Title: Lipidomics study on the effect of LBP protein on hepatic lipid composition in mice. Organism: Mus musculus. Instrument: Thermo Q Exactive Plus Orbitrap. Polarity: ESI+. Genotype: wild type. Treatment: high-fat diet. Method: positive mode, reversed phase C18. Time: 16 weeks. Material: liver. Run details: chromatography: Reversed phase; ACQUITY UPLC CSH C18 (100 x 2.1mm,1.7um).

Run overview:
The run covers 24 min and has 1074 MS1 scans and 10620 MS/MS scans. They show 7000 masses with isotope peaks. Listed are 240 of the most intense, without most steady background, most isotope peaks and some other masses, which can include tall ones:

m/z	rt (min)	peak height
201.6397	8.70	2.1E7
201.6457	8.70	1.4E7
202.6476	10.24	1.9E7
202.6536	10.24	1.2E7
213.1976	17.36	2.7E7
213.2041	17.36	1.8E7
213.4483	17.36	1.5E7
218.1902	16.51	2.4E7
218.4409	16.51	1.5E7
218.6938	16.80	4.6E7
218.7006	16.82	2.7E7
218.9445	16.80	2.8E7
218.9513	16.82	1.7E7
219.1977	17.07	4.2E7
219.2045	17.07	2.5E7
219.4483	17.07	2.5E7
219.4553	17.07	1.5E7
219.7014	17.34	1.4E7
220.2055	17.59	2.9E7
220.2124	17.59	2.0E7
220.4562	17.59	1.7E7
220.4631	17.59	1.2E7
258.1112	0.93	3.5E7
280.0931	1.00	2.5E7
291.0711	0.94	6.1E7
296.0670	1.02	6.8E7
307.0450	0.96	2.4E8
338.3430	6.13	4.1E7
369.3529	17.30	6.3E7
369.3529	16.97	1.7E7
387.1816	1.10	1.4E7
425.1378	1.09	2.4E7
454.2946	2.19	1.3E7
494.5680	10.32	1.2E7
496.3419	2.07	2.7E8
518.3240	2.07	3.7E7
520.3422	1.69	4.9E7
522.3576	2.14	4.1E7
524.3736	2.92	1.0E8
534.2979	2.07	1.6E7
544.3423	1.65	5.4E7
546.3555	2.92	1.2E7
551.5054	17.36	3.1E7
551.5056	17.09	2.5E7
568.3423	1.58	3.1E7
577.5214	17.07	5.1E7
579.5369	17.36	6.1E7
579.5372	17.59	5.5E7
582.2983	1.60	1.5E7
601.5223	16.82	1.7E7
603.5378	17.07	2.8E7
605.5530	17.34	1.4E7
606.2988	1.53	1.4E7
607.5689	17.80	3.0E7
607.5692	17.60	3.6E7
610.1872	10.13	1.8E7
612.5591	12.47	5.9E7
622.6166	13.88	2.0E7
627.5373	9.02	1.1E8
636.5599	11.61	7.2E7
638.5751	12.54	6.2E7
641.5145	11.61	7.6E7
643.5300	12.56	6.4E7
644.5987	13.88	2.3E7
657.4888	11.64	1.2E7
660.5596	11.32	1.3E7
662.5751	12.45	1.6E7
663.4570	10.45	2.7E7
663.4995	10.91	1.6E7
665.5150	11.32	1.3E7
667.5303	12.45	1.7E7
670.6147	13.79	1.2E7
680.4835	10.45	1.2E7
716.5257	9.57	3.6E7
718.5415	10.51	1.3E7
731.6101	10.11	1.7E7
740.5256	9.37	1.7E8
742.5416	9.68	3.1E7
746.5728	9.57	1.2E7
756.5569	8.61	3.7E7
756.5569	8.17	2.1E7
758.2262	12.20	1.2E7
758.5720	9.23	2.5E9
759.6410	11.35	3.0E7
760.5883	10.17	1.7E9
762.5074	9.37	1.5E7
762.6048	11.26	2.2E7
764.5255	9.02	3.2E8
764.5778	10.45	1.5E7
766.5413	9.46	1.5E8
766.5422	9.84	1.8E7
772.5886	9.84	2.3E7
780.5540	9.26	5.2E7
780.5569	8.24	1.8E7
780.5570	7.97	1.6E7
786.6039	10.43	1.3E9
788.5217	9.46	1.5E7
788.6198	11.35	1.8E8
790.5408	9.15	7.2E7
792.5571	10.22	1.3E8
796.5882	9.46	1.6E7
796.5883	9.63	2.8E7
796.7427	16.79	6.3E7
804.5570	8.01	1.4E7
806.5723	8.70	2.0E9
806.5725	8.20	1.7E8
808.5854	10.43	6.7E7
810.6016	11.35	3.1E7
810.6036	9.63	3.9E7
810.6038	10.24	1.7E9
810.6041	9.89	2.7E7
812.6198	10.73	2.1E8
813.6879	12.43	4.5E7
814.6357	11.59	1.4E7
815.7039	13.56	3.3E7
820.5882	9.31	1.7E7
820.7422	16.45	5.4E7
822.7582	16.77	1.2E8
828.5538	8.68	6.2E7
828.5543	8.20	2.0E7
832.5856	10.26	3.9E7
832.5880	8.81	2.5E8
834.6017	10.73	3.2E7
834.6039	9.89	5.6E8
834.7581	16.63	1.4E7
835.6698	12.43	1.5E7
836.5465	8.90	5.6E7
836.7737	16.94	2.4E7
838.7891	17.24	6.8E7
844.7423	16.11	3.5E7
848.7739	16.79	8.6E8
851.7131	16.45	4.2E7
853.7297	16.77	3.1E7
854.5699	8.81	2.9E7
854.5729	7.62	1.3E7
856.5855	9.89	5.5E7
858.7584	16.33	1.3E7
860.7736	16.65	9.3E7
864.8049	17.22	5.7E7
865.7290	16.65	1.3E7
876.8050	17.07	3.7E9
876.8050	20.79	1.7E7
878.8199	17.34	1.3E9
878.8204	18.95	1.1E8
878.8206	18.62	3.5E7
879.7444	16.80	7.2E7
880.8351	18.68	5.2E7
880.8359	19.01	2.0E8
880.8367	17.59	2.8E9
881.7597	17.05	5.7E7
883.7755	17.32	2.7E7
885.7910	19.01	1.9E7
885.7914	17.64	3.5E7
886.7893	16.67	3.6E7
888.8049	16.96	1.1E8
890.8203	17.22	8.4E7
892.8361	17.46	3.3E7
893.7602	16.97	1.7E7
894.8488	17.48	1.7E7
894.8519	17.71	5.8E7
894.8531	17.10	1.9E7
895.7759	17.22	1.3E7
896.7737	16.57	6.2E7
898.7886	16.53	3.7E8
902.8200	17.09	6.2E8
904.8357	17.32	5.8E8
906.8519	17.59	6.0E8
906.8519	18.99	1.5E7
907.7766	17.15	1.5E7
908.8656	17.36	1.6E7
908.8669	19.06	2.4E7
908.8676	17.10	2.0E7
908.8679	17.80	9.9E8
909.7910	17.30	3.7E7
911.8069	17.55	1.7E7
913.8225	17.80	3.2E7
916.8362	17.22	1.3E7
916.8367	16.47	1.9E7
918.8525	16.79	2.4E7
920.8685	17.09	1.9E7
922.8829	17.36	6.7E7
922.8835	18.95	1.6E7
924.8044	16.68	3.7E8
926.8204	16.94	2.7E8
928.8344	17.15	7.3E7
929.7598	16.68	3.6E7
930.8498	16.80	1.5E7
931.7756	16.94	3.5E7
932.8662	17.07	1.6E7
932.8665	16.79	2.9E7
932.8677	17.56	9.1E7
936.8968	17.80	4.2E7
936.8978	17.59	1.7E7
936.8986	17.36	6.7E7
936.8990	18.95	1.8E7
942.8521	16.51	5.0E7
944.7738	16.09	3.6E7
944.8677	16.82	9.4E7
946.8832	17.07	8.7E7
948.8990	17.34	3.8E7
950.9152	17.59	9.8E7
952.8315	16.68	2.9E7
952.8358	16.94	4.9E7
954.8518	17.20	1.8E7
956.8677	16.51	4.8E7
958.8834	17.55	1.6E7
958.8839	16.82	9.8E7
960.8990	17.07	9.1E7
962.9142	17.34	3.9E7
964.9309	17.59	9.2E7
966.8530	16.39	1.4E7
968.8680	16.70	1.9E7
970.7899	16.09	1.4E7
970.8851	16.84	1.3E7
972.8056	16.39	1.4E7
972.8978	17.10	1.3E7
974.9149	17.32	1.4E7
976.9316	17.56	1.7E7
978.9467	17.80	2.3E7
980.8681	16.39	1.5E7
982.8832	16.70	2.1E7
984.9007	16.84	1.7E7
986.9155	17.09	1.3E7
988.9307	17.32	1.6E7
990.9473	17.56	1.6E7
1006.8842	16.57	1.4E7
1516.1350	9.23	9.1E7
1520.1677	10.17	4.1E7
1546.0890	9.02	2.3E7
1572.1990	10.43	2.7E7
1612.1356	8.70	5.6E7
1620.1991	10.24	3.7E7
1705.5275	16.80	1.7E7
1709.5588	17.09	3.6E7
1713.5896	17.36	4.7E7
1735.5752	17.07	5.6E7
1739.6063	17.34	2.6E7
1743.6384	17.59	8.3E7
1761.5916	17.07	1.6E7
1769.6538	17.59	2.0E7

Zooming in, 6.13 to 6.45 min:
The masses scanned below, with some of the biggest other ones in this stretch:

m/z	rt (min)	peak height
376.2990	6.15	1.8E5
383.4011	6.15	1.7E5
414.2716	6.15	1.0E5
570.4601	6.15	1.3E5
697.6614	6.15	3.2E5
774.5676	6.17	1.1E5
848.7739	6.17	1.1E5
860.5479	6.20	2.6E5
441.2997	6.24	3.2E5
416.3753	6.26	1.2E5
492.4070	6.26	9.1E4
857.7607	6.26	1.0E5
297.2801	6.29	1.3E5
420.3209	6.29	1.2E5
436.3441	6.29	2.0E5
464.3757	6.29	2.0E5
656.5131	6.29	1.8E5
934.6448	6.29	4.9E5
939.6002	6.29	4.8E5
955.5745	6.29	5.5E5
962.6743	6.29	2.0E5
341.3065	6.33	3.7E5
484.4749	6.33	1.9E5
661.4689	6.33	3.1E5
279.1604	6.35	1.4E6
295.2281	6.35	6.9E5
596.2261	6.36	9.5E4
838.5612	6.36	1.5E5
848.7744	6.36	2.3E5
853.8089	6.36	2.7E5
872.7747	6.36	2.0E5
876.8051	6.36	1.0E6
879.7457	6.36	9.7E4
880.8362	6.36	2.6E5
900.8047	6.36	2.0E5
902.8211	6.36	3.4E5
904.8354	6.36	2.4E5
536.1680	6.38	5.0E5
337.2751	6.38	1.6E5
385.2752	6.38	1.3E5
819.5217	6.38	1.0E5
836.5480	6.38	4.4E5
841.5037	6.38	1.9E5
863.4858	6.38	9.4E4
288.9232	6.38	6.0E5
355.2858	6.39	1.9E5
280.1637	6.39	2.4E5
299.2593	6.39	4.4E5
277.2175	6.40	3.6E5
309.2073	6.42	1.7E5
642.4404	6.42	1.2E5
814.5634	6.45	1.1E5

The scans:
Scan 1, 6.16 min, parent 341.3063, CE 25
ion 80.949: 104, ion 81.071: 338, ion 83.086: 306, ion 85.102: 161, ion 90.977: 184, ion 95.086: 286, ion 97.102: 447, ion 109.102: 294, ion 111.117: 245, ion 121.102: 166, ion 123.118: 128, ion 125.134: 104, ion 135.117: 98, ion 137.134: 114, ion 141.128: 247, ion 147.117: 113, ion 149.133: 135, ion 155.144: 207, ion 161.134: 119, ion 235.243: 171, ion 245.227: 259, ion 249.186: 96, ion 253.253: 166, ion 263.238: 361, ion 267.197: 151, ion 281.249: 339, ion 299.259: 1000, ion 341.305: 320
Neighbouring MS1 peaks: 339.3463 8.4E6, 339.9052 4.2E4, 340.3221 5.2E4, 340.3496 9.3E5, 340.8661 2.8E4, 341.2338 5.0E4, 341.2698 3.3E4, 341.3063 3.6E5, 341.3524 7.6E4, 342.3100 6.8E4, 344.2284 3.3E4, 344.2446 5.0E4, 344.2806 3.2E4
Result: Ion C21H41O3+, likely [M+H]+ of C21H40O3; structure open. Estimated probability 0.82.

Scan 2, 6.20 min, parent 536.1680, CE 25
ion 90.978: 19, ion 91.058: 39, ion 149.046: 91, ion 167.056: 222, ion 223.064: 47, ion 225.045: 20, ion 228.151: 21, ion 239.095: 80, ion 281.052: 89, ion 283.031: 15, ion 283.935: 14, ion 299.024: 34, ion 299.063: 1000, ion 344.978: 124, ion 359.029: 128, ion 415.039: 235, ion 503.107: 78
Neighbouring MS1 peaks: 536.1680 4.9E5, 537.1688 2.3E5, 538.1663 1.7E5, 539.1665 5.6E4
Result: Likely siloxane background ion. Estimated probability 0.95.

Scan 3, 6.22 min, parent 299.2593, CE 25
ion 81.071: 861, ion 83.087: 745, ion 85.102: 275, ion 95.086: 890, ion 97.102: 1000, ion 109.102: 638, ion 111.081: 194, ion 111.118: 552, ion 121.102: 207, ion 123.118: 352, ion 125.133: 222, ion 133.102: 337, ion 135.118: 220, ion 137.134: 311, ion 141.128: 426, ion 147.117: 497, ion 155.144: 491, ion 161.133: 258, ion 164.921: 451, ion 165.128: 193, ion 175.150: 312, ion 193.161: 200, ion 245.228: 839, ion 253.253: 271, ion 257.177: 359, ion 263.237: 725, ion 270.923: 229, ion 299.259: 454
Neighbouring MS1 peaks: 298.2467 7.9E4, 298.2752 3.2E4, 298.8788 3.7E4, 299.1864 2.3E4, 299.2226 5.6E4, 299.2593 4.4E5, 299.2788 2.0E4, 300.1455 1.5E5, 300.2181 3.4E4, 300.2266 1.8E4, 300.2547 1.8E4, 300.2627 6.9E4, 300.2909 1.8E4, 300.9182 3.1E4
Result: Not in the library, but it fragments like FA 18:2 offset by +18.0106 = +H2O. 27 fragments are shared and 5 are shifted. That gives C18H35O3+. Suggests water added: a hydrated form, or a less dehydrated ion of the same compound. The scaffold is a hypothesis.

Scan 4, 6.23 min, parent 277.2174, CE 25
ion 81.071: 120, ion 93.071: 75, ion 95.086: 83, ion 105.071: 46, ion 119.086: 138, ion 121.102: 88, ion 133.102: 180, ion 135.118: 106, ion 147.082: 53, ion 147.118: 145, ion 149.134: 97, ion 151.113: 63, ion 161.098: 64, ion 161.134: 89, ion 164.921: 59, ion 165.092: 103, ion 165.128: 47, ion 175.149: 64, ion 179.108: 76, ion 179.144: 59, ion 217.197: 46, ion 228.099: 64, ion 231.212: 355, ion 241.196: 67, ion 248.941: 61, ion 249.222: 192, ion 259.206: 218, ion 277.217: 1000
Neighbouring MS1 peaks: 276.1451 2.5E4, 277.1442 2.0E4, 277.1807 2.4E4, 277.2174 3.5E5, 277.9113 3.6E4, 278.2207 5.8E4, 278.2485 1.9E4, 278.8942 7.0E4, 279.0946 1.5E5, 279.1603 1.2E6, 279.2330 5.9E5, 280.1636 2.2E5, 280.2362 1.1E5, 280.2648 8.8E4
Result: Composition C18H29O2+; not identified further. Estimated probability 1.00.

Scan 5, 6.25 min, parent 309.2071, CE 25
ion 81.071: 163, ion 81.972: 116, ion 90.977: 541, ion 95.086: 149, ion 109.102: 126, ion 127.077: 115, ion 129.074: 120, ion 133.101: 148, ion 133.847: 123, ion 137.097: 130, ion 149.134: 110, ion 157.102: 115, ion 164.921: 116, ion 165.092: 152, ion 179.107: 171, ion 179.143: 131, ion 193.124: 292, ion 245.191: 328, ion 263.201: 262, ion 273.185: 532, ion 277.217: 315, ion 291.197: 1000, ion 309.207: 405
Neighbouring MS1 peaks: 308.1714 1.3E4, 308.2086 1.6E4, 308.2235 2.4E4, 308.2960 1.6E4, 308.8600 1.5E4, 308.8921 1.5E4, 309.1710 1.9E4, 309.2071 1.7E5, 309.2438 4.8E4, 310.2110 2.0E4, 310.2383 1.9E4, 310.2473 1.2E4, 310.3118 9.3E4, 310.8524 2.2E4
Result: Best ion formula, uncertain: C18H29O4+. This spectrum alone may not be enough to confirm it.

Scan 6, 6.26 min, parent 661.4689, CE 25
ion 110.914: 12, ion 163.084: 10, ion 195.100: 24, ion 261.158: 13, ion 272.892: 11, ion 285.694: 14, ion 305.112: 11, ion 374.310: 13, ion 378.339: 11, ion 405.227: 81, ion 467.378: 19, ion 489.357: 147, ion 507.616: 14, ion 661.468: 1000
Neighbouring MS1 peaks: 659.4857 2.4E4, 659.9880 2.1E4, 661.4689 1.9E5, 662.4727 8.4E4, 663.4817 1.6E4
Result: Best ion formula, uncertain: C37H66NaO8+. This scan alone may not settle the call.

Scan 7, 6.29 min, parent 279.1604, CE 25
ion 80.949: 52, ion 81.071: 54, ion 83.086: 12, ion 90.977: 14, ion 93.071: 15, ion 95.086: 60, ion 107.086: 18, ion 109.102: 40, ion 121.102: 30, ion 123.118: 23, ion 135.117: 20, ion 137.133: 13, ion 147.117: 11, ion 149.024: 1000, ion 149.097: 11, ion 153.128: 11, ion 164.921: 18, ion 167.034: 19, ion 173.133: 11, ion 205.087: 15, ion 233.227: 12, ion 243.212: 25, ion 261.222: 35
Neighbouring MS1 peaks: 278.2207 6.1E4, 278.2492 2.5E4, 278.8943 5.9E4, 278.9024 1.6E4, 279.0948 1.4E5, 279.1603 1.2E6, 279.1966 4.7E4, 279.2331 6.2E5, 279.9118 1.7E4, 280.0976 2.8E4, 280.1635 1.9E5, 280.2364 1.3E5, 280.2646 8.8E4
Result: Ion C16H23O4+, likely [M+H]+ of C16H22O4; structure open. Estimated probability 0.95. Class: Benzene and substituted derivatives.

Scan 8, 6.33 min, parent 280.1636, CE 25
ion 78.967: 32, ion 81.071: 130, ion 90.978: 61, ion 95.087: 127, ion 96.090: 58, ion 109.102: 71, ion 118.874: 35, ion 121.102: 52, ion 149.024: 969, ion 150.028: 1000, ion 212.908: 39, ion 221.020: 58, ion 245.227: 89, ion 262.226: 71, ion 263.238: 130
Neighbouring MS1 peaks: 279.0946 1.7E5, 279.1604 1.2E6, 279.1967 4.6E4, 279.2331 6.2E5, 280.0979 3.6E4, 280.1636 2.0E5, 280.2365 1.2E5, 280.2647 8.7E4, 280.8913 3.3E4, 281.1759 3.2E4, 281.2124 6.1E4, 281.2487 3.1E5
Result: Composition C16H23O4+; not identified further. Estimated probability 0.98. Class: Benzene and substituted derivatives. What was isolated is the M+1 isotope of that ion. The spectrum may be mixed.

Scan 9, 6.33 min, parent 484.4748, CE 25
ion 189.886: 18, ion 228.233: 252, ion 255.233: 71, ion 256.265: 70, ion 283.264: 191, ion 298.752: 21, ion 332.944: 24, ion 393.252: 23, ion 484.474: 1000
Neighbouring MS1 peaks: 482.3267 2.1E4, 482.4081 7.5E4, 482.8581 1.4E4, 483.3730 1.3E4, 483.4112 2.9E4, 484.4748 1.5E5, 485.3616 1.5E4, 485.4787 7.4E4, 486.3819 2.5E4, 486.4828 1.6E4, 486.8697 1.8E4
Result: Best ion formula, uncertain: C30H62NO3+. This scan alone may not settle the call.

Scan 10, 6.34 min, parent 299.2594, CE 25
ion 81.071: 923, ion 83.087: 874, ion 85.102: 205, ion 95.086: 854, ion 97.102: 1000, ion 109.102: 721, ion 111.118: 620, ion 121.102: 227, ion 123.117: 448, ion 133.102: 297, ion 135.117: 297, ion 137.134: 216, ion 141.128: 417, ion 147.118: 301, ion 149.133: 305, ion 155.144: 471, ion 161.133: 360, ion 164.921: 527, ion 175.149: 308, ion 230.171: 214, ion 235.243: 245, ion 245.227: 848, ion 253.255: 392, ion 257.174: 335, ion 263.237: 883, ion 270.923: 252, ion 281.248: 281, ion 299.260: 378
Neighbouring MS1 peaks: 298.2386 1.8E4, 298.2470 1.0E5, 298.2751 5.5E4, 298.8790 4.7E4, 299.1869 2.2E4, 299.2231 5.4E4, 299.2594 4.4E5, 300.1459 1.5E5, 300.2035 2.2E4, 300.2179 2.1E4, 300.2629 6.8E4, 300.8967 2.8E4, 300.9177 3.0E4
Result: Ion C18H35O3+, likely [M+H]+ of C18H34O3; structure open. Estimated probability 0.80.
Structure candidates for C18H34O3 [M+H]+, most likely first:
  FA 18:1+1O, CCCCCCCCC1OC1CCCCCCCC(=O)O (0.11)
  10-Oxooctadecanoic acid, CCCCCCCCC(=O)CCCCCCCCC(=O)O (0.05)
  12-Oxooctadecanoic acid, CCCCCCC(=O)CCCCCCCCCCC(=O)O (0.04)
  other (0.80)

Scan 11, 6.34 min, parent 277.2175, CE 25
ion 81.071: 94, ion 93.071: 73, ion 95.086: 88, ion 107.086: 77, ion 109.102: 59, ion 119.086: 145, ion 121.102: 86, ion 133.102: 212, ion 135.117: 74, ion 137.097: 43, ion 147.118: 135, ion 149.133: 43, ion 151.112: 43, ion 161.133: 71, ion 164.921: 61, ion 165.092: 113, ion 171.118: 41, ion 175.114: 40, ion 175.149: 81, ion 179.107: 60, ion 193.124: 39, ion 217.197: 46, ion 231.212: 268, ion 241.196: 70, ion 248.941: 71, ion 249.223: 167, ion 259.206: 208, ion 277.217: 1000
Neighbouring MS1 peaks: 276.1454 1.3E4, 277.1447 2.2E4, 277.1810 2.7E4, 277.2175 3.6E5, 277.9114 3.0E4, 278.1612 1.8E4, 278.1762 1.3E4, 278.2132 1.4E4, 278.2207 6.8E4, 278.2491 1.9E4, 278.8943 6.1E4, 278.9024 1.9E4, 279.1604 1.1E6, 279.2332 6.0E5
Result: Composition C18H29O2+; not identified further. Possibly formed in the source. Estimated probability 1.00.

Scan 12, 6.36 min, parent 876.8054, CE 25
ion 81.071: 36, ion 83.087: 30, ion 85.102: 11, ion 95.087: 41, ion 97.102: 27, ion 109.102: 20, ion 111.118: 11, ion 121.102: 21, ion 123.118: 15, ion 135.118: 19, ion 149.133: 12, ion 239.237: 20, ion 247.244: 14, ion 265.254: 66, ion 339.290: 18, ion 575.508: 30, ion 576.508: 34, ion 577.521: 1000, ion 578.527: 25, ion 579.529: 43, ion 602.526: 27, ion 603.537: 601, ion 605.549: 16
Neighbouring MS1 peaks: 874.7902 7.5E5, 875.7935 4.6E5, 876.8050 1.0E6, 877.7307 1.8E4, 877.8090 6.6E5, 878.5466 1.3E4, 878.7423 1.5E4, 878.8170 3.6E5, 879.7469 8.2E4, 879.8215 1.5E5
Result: triacylglycerol; TG 52:2; C55H102O6; [M+NH4]+. Only the total of carbons and double bonds is known.

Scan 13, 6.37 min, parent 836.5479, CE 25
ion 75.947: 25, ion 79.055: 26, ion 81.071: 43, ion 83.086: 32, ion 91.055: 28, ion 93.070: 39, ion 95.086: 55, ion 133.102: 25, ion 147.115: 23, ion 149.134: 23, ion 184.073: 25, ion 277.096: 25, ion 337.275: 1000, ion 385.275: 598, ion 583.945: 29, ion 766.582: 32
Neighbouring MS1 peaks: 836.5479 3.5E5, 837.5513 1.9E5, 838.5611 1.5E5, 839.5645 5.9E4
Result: Peaks explained: 385.275 C18H42O6P+, 95.086 C7H11+, 81.071 C6H9+. Composition C46H79NO10P+; not identified further.

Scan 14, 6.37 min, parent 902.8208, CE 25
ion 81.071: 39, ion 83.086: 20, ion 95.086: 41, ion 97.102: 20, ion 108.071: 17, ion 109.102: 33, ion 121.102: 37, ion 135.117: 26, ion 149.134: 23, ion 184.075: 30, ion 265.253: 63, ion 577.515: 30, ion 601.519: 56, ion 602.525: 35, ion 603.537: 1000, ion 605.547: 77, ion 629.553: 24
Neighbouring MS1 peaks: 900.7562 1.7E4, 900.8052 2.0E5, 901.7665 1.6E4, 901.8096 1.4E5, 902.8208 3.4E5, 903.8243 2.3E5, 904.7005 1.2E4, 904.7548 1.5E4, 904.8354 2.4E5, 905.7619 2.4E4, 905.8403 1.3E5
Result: Fragments: 603.537 C39H71O4+, 95.086 C7H11+. triacylglycerol; TG 54:3; C57H104O6; [M+NH4]+. Only the total of carbons and double bonds is known.

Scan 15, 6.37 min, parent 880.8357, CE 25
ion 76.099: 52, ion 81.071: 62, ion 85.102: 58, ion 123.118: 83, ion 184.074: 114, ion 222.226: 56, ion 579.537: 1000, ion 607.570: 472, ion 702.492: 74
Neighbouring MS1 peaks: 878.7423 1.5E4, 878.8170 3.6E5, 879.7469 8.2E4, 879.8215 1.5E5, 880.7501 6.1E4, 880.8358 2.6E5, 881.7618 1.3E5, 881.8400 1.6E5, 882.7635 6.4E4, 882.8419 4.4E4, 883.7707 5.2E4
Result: triacylglycerol; TG 52:0; C55H106O6; [M+NH4]+. Sum composition; the individual chains are not resolved.

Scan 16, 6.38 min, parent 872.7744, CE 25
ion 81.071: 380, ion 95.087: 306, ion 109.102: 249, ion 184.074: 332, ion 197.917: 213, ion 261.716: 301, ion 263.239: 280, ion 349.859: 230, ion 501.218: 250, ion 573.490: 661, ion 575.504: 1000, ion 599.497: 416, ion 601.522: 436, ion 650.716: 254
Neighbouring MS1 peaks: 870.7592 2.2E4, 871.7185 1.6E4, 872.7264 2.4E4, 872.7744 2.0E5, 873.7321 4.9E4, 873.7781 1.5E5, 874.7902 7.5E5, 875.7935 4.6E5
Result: Fragments with one fitting formula: 109.102 C8H13+, 95.087 C7H11+, 81.071 C6H9+.

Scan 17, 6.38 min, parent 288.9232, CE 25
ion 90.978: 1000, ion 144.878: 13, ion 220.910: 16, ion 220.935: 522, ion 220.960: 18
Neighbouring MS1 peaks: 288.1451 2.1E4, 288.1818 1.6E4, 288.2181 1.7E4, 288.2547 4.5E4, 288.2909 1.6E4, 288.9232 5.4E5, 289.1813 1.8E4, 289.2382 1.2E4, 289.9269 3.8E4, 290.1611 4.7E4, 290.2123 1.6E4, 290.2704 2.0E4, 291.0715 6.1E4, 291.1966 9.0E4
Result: Likely inorganic or metal-containing ion. Estimated probability 0.65.

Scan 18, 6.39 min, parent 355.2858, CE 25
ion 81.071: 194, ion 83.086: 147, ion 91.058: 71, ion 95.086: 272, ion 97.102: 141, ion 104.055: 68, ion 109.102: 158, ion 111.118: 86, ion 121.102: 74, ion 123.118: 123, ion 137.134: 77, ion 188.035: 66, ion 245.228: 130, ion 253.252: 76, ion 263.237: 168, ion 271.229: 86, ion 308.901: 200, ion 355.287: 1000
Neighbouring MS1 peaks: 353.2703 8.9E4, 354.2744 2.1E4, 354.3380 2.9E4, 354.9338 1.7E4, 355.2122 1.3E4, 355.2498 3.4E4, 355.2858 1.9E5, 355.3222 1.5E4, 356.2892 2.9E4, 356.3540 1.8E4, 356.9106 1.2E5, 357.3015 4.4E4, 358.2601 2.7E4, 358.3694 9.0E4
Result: Composition C21H39O4+; not identified further. Estimated probability 0.99.

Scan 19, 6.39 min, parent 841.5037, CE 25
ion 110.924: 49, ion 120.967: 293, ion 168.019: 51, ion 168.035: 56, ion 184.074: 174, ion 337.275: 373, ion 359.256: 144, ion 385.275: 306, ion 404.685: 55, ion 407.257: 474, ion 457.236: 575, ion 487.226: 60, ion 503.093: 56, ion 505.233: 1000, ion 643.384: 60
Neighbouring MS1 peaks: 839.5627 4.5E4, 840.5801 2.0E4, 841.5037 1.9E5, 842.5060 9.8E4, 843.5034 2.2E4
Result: Elutes with scan 13, and together they fit one molecule, C46H75O10P, as [M+NH4]+ there and [M+Na]+ here. The ion is then C46H75NaO10P+.

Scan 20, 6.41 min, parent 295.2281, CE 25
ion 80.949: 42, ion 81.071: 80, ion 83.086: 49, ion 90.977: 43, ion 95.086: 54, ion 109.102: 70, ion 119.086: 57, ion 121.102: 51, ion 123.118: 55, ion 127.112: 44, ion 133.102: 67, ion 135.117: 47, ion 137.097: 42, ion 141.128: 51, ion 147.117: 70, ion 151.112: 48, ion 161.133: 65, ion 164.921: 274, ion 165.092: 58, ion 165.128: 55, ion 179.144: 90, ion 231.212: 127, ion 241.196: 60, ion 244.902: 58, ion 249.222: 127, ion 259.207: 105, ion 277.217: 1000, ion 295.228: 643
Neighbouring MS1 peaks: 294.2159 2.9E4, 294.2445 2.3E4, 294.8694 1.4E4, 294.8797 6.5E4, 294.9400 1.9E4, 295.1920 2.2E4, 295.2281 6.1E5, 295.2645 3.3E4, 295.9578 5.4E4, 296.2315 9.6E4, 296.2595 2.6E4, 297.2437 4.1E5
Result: Composition C18H31O3+; not identified further.

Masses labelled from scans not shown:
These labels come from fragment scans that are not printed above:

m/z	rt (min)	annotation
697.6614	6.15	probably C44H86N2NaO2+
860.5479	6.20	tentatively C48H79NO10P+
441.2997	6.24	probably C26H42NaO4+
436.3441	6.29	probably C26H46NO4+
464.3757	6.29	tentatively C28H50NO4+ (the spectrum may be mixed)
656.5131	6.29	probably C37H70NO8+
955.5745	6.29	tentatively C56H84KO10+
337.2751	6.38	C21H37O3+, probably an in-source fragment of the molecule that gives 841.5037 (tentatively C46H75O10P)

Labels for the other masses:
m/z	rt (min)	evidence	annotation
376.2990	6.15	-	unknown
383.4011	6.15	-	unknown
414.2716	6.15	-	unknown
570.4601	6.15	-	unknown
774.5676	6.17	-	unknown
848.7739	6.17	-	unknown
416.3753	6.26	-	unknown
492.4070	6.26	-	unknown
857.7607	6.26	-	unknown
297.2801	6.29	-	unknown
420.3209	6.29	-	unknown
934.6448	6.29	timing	probably [M+NH4]+ of the molecule that gives 955.5745 (tentatively C56H84O10)
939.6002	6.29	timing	probably [M+Na]+ of the molecule that gives 955.5745 (tentatively C56H84O10)
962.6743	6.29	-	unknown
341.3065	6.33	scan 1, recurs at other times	probably C21H40O3 [M+H]+ (perhaps background, or a peak's tail)
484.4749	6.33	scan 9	tentatively C30H62NO3+
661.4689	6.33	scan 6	tentatively C37H66NaO8+
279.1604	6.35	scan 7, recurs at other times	probably C16H22O4 [M+H]+ (perhaps background, or a peak's tail)
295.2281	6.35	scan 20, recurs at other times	probably C18H31O3+ (perhaps background, or a peak's tail)
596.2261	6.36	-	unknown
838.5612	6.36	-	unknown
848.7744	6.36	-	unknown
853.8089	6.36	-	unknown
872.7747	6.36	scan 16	unknown
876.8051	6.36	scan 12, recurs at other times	TG 52:2, C55H102O6 [M+NH4]+ (perhaps background, or a peak's tail)
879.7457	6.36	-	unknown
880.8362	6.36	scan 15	TG 52:0, C55H106O6 [M+NH4]+
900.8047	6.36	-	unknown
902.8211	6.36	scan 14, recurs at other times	TG 54:3, C57H104O6 [M+NH4]+ (perhaps background, or a peak's tail)
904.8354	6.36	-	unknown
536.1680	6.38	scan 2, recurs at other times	probably a siloxane background ion (perhaps background, or a peak's tail)
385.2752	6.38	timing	probably an in-source fragment of the molecule that gives 841.5037 (tentatively C46H75O10P)
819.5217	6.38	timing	probably [M+H]+ of the molecule that gives 841.5037 (tentatively C46H75O10P)
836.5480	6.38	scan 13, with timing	probably [M+NH4]+ of the molecule that gives 841.5037 (tentatively C46H75O10P)
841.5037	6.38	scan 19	tentatively C46H75NaO10P+, which with 819.5217, 836.5480, 863.4858, 337.2751 and 385.2752 fits [M+Na]+ of C46H75O10P
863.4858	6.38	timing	probably [M+2Na-H]+ of the molecule that gives 841.5037 (tentatively C46H75O10P)
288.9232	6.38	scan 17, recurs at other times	probably an inorganic or metal-containing ion (perhaps background, or a peak's tail)
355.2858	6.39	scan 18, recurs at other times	C21H39O4+ (perhaps background, or a peak's tail)
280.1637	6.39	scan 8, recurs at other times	perhaps an isotope peak of C16H23O4+ (perhaps background, or a peak's tail)
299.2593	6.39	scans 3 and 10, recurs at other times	probably C18H34O3 [M+H]+ (perhaps background, or a peak's tail)
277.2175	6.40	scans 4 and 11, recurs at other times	C18H29O2+ (perhaps background, or a peak's tail)
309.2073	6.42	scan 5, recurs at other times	tentatively C18H29O4+ (perhaps background, or a peak's tail)
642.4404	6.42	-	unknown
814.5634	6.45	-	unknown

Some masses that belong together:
- At 6.29 min, 3 masses probably come from one molecule, C56H84O10: 955.5745 [M+K]+, 939.6002 [M+Na]+ and 934.6448 [M+NH4]+.
- At 6.38 min, 6 masses probably come from one molecule, C46H75O10P: 841.5037 [M+Na]+, 819.5217 [M+H]+, 836.5480 [M+NH4]+, 863.4858 [M+2Na-H]+, 337.2751 fragment and 385.2752 fragment.